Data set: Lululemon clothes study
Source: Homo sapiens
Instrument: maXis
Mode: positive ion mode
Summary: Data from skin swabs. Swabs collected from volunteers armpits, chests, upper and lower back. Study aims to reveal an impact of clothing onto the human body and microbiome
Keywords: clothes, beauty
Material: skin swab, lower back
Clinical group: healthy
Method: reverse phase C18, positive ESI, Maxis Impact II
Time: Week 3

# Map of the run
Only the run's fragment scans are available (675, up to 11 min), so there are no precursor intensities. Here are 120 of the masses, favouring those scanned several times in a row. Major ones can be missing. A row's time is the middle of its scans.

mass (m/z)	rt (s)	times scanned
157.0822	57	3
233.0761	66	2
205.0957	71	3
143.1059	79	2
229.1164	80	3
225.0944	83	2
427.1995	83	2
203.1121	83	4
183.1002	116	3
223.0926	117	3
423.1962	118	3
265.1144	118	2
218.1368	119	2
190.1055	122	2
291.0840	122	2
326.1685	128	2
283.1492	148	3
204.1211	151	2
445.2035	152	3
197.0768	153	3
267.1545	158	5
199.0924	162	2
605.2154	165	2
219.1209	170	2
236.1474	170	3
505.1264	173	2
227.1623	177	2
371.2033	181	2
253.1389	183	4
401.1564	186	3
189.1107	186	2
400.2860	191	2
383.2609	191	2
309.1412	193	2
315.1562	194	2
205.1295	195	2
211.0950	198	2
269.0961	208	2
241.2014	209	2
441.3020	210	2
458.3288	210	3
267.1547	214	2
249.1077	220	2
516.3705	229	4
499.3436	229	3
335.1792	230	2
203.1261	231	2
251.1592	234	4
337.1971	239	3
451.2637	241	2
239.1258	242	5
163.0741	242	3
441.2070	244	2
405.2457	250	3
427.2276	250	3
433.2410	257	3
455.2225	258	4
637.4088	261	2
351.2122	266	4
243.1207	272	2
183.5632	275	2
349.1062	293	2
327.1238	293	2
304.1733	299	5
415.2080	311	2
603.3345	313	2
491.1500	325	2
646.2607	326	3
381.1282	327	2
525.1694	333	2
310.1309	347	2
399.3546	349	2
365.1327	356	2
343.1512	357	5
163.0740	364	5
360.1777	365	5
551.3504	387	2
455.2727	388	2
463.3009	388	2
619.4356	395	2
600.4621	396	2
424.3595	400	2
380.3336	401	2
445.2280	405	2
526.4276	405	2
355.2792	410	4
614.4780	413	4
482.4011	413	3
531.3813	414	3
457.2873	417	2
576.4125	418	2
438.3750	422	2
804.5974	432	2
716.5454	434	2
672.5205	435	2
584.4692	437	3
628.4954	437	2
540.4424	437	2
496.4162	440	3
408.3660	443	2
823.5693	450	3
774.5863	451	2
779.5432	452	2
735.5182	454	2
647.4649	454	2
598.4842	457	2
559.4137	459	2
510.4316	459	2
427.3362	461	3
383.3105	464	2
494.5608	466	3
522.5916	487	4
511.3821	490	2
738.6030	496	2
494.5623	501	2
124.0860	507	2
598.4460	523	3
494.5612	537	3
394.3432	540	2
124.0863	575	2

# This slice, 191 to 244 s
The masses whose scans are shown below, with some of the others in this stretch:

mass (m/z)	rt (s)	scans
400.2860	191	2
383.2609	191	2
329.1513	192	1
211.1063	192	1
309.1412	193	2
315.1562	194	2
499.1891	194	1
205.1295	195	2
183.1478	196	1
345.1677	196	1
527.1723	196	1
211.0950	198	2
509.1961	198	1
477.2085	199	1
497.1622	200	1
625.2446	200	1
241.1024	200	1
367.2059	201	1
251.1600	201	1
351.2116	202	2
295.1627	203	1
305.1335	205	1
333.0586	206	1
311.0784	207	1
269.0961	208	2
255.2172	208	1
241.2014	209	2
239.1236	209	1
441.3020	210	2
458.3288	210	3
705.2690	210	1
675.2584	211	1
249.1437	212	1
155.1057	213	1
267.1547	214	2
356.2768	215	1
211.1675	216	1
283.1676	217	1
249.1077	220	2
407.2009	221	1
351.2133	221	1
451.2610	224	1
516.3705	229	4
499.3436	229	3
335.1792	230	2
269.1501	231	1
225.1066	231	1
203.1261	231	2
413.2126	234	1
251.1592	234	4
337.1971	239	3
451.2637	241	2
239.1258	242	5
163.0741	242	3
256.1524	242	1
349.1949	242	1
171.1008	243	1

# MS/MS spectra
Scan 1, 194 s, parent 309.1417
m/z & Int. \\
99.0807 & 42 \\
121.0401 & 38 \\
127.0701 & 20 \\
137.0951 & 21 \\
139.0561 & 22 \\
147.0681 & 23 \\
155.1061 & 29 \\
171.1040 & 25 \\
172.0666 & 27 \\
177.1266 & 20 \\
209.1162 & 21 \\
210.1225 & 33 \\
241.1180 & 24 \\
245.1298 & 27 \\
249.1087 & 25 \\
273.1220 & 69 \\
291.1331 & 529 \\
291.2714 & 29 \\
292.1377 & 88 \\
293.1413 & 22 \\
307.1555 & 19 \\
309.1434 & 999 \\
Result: Likely formula C15H20N2O5 ([M+H]+, ion C15H21N2O5+).
Assigned peaks:
- m/z 309.1434 precursor
- m/z 291.1331 C15H19N2O4+ (H2O lost)
- m/z 273.1220 C15H17N2O3+ (2 H2O lost)
- m/z 245.1298 C14H17N2O2+ (CH2O2 + H2O lost)
- m/z 241.1180 C11H17N2O4+ (C4H4O lost)
- m/z 155.1061 C9H15O2+
- m/z 139.0561 C11H7+
- m/z 121.0401 C6H5N2O+
- m/z 99.0807 C6H11O+

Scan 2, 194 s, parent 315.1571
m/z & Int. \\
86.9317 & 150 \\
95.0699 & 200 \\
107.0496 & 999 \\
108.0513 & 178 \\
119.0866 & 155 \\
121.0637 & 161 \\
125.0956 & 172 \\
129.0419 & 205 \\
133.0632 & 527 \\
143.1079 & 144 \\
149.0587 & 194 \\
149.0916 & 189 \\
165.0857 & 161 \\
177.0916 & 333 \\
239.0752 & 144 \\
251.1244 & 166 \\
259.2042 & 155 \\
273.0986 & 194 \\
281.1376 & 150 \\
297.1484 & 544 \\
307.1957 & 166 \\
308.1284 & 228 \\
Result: Likely formula C19H22O4 ([M+H]+, ion C19H23O4+).

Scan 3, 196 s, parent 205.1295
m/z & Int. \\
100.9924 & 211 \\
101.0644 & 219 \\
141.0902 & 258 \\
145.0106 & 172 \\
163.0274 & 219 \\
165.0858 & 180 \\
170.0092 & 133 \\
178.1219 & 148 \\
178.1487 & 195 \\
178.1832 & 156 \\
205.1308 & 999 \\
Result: Tentative composition C10H18N2NaO+. This scan alone may not settle the call.

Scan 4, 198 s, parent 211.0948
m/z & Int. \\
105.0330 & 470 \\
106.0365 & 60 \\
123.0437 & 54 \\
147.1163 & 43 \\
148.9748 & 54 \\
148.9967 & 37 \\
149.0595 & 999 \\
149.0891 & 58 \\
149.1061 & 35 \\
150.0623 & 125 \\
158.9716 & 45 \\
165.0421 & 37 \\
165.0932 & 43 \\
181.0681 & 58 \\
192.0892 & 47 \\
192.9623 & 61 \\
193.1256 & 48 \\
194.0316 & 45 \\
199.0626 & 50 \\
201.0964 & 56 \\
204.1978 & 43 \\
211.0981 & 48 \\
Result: Likely 2-(2-Hydroxyethoxy)ethyl benzoate, O=C(OCCOCCO)c1ccccc1 (C11H14O4, [M+H]+). This scan alone may not settle the call.
Possible structures for C11H14O4 [M+H]+ (probability):
- 2-(2-Hydroxyethoxy)ethyl benzoate, O=C(OCCOCCO)c1ccccc1: 0.76
- something else: 0.24
Assigned peaks:
- m/z 211.0981 precursor
- m/z 149.0595 C9H9O2+ (C2H6O2 lost)
- m/z 123.0437 C7H7O2+ (C4H8O2 lost)
- m/z 105.0330 C7H5O+ benzoyl

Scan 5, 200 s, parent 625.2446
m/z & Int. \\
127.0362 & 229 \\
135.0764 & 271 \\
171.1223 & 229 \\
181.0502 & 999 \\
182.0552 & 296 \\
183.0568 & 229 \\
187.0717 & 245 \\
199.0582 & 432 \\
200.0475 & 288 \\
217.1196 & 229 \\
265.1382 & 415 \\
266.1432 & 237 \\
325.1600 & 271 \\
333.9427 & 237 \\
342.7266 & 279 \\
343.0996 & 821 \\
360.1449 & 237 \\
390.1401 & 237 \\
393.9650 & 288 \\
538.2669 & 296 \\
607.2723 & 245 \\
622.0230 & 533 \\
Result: Tentative composition C30H41O14+. This scan alone may not settle the call. Some main peaks are unassigned, so the spectrum may be mixed.

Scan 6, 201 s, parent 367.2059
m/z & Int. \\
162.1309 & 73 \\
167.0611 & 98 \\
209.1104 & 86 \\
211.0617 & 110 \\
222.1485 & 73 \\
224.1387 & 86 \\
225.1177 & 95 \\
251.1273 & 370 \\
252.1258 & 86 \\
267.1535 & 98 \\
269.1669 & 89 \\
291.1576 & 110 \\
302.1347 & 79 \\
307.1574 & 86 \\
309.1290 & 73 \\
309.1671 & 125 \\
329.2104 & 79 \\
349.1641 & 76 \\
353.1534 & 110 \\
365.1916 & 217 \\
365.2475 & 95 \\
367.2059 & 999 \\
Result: Tentative composition C22H27N2O3+. This scan alone may not settle the call.

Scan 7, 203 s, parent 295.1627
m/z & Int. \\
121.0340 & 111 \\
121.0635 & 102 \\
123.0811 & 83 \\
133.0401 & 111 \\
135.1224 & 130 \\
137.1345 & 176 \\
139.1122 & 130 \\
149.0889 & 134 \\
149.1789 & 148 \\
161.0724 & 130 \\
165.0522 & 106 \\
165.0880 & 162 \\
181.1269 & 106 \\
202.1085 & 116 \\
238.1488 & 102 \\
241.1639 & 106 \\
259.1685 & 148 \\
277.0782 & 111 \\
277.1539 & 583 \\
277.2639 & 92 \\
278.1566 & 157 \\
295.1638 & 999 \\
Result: [M+Na]+ of C13H24N2O4; a weak lead is N-octanoylglutamine, CCCCCCCC(=O)NC(CCC(N)=O)C(=O)O or something close to it. Another ion of the same compound would help confirm this.
Assigned peaks:
- m/z 295.1638 precursor
- m/z 277.1539 C13H22N2NaO3+ (H2O lost)
- m/z 202.1085 C9H16NO4+ (C4H8NNa lost)
- m/z 165.0522 C7H10NaO3+
- m/z 161.0724 C9H9N2O+
- m/z 139.1122 C9H15O+
- m/z 133.0401 C7H5N2O+
- m/z 123.0811 C8H11O+

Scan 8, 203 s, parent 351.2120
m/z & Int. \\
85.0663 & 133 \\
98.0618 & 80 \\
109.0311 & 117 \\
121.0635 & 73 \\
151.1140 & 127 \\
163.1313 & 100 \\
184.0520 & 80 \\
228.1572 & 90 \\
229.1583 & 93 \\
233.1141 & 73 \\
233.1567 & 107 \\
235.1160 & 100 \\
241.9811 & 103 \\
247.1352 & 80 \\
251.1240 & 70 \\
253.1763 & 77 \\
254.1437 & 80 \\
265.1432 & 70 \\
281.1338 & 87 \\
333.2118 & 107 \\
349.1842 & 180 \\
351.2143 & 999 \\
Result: Tentative composition C20H31O5+. This scan alone may not settle the call.

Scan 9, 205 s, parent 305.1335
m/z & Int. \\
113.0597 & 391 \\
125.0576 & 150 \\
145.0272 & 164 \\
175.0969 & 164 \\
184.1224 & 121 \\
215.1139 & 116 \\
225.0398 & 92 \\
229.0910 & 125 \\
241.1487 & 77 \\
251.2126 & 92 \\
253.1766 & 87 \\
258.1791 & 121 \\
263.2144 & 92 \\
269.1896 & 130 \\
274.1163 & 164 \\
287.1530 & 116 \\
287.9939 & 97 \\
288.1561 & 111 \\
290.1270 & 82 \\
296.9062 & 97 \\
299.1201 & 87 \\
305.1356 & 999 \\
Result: Tentative composition C15H22NaO5+. Another ion of the same compound would help confirm this.

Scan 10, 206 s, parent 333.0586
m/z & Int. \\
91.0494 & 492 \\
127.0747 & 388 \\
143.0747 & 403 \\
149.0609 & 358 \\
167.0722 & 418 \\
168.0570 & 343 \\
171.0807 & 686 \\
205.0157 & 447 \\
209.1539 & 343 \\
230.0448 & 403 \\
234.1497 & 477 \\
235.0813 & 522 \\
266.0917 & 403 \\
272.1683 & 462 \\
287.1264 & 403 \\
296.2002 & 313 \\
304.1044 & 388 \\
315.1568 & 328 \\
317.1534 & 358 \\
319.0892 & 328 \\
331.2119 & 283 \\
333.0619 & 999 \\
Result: Tentative composition C12H14N4NaO4S+. Another ion of the same compound would help confirm this.

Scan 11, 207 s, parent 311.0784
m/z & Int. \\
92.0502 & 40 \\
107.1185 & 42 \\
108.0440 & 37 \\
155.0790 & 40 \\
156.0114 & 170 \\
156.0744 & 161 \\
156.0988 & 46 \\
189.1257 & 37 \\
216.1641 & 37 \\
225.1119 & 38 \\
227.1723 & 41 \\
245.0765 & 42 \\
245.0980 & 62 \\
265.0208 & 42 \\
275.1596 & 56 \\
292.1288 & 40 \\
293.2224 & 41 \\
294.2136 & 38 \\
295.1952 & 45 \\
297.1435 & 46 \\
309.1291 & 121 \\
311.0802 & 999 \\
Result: [M+H]+ of C12H14N4O4S; best candidate, uncertain: Sulfadimethoxine, COc1cc(NS(=O)(=O)c2ccc(N)cc2)nc(OC)n1.

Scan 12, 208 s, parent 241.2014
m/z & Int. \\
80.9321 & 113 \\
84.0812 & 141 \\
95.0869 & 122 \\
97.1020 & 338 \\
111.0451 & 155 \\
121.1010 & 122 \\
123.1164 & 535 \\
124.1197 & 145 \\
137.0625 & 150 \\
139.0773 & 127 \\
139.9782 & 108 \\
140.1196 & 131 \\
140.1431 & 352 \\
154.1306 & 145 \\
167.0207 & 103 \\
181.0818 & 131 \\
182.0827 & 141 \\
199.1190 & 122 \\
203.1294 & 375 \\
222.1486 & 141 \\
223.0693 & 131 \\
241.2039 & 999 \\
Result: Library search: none. No confident formula. Fragments with one fitting formula: 140.1431 C9H18N+, 97.1020 C7H13+, 95.0869 C7H11+, 84.0812 C5H10N+.

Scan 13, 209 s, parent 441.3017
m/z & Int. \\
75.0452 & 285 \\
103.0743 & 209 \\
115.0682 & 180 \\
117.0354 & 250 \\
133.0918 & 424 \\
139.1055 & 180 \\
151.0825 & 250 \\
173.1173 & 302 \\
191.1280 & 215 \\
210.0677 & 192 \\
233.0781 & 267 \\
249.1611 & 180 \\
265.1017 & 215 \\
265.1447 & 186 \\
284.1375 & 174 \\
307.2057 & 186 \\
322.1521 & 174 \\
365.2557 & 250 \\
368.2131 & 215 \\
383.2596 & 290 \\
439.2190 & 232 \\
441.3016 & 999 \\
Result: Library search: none. No confident formula. Fragments with one fitting formula: 75.0452 C3H7O2+.

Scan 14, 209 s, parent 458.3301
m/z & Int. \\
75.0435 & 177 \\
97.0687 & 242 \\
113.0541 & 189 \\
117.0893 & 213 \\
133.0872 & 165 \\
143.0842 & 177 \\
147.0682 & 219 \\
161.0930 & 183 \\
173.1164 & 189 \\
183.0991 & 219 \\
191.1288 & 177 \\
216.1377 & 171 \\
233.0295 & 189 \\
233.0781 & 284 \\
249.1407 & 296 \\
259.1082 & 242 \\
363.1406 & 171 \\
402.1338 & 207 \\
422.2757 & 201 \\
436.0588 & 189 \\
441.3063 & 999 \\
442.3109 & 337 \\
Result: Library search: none. No confident formula. Losses from the precursor: NH3 to 441.3063. Fragments with one fitting formula: 75.0435 C3H7O2+.

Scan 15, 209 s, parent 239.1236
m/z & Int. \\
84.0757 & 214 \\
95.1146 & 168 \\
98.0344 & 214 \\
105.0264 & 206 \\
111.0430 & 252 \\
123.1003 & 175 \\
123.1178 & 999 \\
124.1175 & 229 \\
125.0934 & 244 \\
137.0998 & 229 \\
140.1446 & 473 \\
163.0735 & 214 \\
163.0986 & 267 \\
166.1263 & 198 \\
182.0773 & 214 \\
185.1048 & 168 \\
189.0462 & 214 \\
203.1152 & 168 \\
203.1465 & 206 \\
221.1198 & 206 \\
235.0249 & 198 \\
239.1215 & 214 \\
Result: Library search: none. No confident formula. Losses from the precursor: HCl to 203.1465. Fragments with one fitting formula: 140.1446 C9H18N+, 123.1178 C9H15+.

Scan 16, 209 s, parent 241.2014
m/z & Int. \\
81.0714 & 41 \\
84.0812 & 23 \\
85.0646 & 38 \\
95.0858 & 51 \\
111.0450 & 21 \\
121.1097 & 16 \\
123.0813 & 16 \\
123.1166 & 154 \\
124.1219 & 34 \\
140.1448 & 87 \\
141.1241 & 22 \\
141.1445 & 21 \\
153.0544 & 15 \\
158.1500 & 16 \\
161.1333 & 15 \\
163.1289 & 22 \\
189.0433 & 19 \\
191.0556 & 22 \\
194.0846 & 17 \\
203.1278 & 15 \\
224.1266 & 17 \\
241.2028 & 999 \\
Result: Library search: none. Formula candidates: C12H25N4O+, score 0.17. Fragments with one fitting formula: 140.1448 C9H18N+, 84.0812 C5H10N+, 81.0714 C6H9+.

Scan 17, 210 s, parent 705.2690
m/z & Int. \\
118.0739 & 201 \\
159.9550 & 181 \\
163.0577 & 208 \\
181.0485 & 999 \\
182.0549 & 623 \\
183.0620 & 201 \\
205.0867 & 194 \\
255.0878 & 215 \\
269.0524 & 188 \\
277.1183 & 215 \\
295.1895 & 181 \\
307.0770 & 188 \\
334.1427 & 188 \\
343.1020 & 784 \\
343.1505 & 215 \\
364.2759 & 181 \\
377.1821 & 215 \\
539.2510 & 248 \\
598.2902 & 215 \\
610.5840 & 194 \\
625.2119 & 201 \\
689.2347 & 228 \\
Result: Likely formula C35H44O15 ([M+H]+, ion C35H45O15+). Class: Lignan glycosides. This scan alone may not settle the call.
Possible structures for C35H44O15 [M+H]+ (probability):
- COc1cc(CC(CO)C(CO)Cc2ccc(OC3OC(COC(=O)c4cc(OC)c(O)c(OC)c4)C(O)C(O)C3O)c(OC)c2)ccc1O (in silico): 0.13
- something else: 0.87
Assigned peaks:
- m/z 625.2119 C29H37O15+ (C6H8 lost)
- m/z 539.2510 C27H39O11+
- m/z 377.1821 C17H29O9+
- m/z 343.1020 C15H19O9+
- m/z 295.1895 C17H27O4+
- m/z 269.0524 C8H13O10+
- m/z 255.0878 C12H15O6+
- m/z 205.0867 C12H13O3+
- m/z 181.0485 C9H9O4+

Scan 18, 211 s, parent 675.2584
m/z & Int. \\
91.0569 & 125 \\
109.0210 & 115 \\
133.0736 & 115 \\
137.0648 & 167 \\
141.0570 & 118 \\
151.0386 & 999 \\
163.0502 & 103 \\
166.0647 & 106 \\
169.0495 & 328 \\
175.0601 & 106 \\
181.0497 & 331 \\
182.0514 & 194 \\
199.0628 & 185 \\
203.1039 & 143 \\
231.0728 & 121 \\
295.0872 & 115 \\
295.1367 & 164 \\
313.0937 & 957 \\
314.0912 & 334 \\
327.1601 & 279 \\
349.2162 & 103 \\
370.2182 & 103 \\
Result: [M+H]+ of C34H42O14; a weak lead is COc1cc(CC(CO)C(CO)Cc2ccc(OC3OC(COC(=O)c4ccc(O)c(OC)c4)C(O)C(O)C3O)c(OC)c2)ccc1O or something close to it. This scan alone may not settle the call.
Possible structures for C34H42O14 [M+H]+ (probability):
- COc1cc(CC(CO)C(CO)Cc2ccc(OC3OC(COC(=O)c4ccc(O)c(OC)c4)C(O)C(O)C3O)c(OC)c2)ccc1O: 0.36
- something else: 0.64
Assigned peaks:
- m/z 349.2162 C24H29O2+
- m/z 327.1601 C20H23O4+
- m/z 313.0937 C14H17O8+
- m/z 295.1367 C12H23O8+
- m/z 231.0728 C6H15O9+
- m/z 181.0497 C9H9O4+
- m/z 175.0601 C7H11O5+
- m/z 169.0495 C8H9O4+
- m/z 151.0386 C8H7O3+

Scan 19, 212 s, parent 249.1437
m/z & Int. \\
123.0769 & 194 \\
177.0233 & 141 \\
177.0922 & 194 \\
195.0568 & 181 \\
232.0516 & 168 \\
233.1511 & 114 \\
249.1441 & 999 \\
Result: Tentative composition C13H22NaO3+. Another ion of the same compound would help confirm this.

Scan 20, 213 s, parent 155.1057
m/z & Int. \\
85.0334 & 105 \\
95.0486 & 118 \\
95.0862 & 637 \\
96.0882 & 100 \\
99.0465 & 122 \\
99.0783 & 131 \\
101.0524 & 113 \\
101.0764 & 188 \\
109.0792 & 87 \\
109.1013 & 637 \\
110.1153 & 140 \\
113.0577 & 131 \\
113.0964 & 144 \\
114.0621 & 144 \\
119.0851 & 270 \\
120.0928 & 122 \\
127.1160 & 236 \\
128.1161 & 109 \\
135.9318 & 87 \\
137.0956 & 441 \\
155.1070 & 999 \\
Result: Likely formula C9H14O2 ([M+H]+, ion C9H15O2+). This scan alone may not settle the call.
Possible structures for C9H14O2 [M+H]+ (probability):
- 5-pent-1-enyloxolan-2-one, CCCC=CC1CCC(=O)O1: 0.13
- 5-(3-methylbut-1-enyl)oxolan-2-one, CC(C)C=CC1CCC(=O)O1: 0.04
- something else: 0.83
Assigned peaks:
- m/z 155.1070 precursor
- m/z 137.0956 C9H13O+ (H2O lost)
- m/z 119.0851 C9H11+ (2 H2O lost)
- m/z 113.0964 C7H13O+ (C2H2O lost)
- m/z 109.1013 C8H13+ (CH2O2 lost)
- m/z 95.0862 C7H11+ (C2H4O2 lost)
- m/z 95.0486 C6H7O+ (C3H8O lost)

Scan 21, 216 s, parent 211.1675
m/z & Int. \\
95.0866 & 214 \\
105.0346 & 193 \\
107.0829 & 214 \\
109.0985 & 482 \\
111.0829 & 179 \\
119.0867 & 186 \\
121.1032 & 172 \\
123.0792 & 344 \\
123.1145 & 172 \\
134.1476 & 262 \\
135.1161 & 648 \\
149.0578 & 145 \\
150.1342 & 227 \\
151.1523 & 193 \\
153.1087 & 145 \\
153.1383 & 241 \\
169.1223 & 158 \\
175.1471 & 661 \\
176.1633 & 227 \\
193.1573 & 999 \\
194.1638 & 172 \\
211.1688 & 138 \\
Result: Ion formula C13H23O2+; adduct and structure open. This scan alone may not settle the call.

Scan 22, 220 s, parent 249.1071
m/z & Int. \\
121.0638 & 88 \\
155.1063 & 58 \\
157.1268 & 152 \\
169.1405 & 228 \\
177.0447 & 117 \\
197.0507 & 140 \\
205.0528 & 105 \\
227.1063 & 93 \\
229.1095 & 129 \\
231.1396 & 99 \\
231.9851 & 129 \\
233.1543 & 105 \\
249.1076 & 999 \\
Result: Tentative composition C12H18NaO4+. Another ion of the same compound would help confirm this.

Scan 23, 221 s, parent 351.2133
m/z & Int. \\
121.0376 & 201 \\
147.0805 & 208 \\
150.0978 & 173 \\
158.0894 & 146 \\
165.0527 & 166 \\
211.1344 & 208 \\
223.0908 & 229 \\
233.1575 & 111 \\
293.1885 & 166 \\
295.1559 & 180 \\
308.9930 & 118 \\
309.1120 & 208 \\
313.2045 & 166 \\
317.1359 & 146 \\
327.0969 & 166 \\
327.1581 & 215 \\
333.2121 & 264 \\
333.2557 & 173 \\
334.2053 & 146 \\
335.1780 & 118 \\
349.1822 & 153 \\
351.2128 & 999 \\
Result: Tentative composition C20H31O5+. This scan alone may not settle the call. Some main peaks are unassigned, so the spectrum may be mixed.

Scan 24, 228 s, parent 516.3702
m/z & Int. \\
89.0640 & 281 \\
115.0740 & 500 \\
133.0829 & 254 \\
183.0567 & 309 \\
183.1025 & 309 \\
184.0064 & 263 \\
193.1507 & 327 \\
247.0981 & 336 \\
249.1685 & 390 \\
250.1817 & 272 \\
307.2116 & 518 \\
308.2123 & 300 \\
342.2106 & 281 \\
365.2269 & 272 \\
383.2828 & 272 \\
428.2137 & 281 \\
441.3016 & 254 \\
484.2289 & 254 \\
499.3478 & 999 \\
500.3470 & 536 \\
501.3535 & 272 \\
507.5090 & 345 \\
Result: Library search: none. No confident formula. Losses from the precursor: NH3 to 499.3478.

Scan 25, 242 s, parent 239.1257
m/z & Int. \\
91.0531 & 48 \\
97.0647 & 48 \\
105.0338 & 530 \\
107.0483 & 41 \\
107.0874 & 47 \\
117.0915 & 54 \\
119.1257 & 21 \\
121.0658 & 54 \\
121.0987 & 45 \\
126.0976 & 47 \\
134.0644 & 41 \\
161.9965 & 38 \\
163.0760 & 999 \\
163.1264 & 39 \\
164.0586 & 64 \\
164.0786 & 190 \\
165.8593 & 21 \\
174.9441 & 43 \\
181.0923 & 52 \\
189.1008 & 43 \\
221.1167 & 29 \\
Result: Likely formula C13H18O4 ([M+H]+, ion C13H19O4+). Class: Benzene and substituted derivatives.
Assigned peaks:
- m/z 163.0760 C10H11O2+ (C3H8O2 lost)
- m/z 121.0658 C8H9O+
- m/z 117.0915 C6H13O2+
- m/z 107.0874 C8H11+
- m/z 107.0483 C7H7O+
- m/z 105.0338 C7H5O+
- m/z 97.0647 C6H9O+
- m/z 91.0531 C7H7+

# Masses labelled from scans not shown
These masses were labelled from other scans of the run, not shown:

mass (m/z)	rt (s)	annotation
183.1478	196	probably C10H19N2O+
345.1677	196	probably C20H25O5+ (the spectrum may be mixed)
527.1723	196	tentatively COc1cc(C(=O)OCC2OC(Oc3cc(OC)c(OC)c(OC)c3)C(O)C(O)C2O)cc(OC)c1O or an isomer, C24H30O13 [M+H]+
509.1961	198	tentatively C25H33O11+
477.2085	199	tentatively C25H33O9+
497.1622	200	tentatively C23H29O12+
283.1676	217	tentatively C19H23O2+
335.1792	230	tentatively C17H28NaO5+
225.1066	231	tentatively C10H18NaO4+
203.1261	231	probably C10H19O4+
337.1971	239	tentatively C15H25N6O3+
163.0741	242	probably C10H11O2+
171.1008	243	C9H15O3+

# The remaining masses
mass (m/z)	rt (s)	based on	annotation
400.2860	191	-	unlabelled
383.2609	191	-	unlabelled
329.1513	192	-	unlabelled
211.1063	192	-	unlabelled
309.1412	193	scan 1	probably C15H20N2O5 [M+H]+
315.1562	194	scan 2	probably C19H22O4 [M+H]+
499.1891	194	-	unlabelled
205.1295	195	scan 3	tentatively C10H18N2NaO+
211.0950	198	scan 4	likely 2-(2-Hydroxyethoxy)ethyl benzoate, C11H14O4 [M+H]+, usually a lab contaminant
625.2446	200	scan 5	tentatively C30H41O14+ (the spectrum may be mixed)
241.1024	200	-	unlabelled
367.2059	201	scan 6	tentatively C22H27N2O3+
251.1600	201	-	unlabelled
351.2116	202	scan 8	tentatively C20H31O5+
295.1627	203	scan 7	tentatively N-octanoylglutamine or an isomer, C13H24N2O4 [M+Na]+
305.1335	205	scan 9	tentatively C15H22NaO5+
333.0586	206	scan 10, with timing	probably [M+Na]+ of the molecule that gives 311.0784 (tentatively Sulfadimethoxine), often an added standard
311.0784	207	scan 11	tentatively Sulfadimethoxine, C12H14N4O4S [M+H]+, often an added standard
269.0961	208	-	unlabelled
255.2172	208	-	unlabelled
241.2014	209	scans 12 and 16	unlabelled
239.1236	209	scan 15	unlabelled
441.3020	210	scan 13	unlabelled
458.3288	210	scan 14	unlabelled
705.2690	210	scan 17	probably C35H44O15 [M+H]+
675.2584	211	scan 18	tentatively COc1cc(CC(CO)C(CO)Cc2ccc(OC3OC(COC(=O)c4ccc(O)c(OC)c4)C(O)C(O)C3O)c(OC)c2)ccc1O or an isomer, C34H42O14 [M+H]+
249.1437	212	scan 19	tentatively C13H22NaO3+
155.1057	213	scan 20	probably C9H14O2 [M+H]+
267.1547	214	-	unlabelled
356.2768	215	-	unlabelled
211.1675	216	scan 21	probably C13H23O2+
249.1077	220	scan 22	tentatively C12H18NaO4+
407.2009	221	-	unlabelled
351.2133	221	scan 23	tentatively C20H31O5+ (the spectrum may be mixed)
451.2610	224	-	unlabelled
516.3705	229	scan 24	unlabelled
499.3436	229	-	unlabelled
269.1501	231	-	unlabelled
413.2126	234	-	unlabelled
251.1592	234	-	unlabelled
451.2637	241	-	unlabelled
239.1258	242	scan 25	probably C13H18O4 [M+H]+
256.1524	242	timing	probably [M+NH4]+ of the molecule that gives 239.1258 (C13H18O4)
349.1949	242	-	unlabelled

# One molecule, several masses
- At 207 s, 2 masses probably come from one molecule, tentatively Sulfadimethoxine (C12H14N4O4S), often an added standard: 311.0784 [M+H]+ and 333.0586 [M+Na]+.
- At 242 s, 2 masses probably come from one molecule, C13H18O4: 239.1258 [M+H]+ and 256.1524 [M+NH4]+.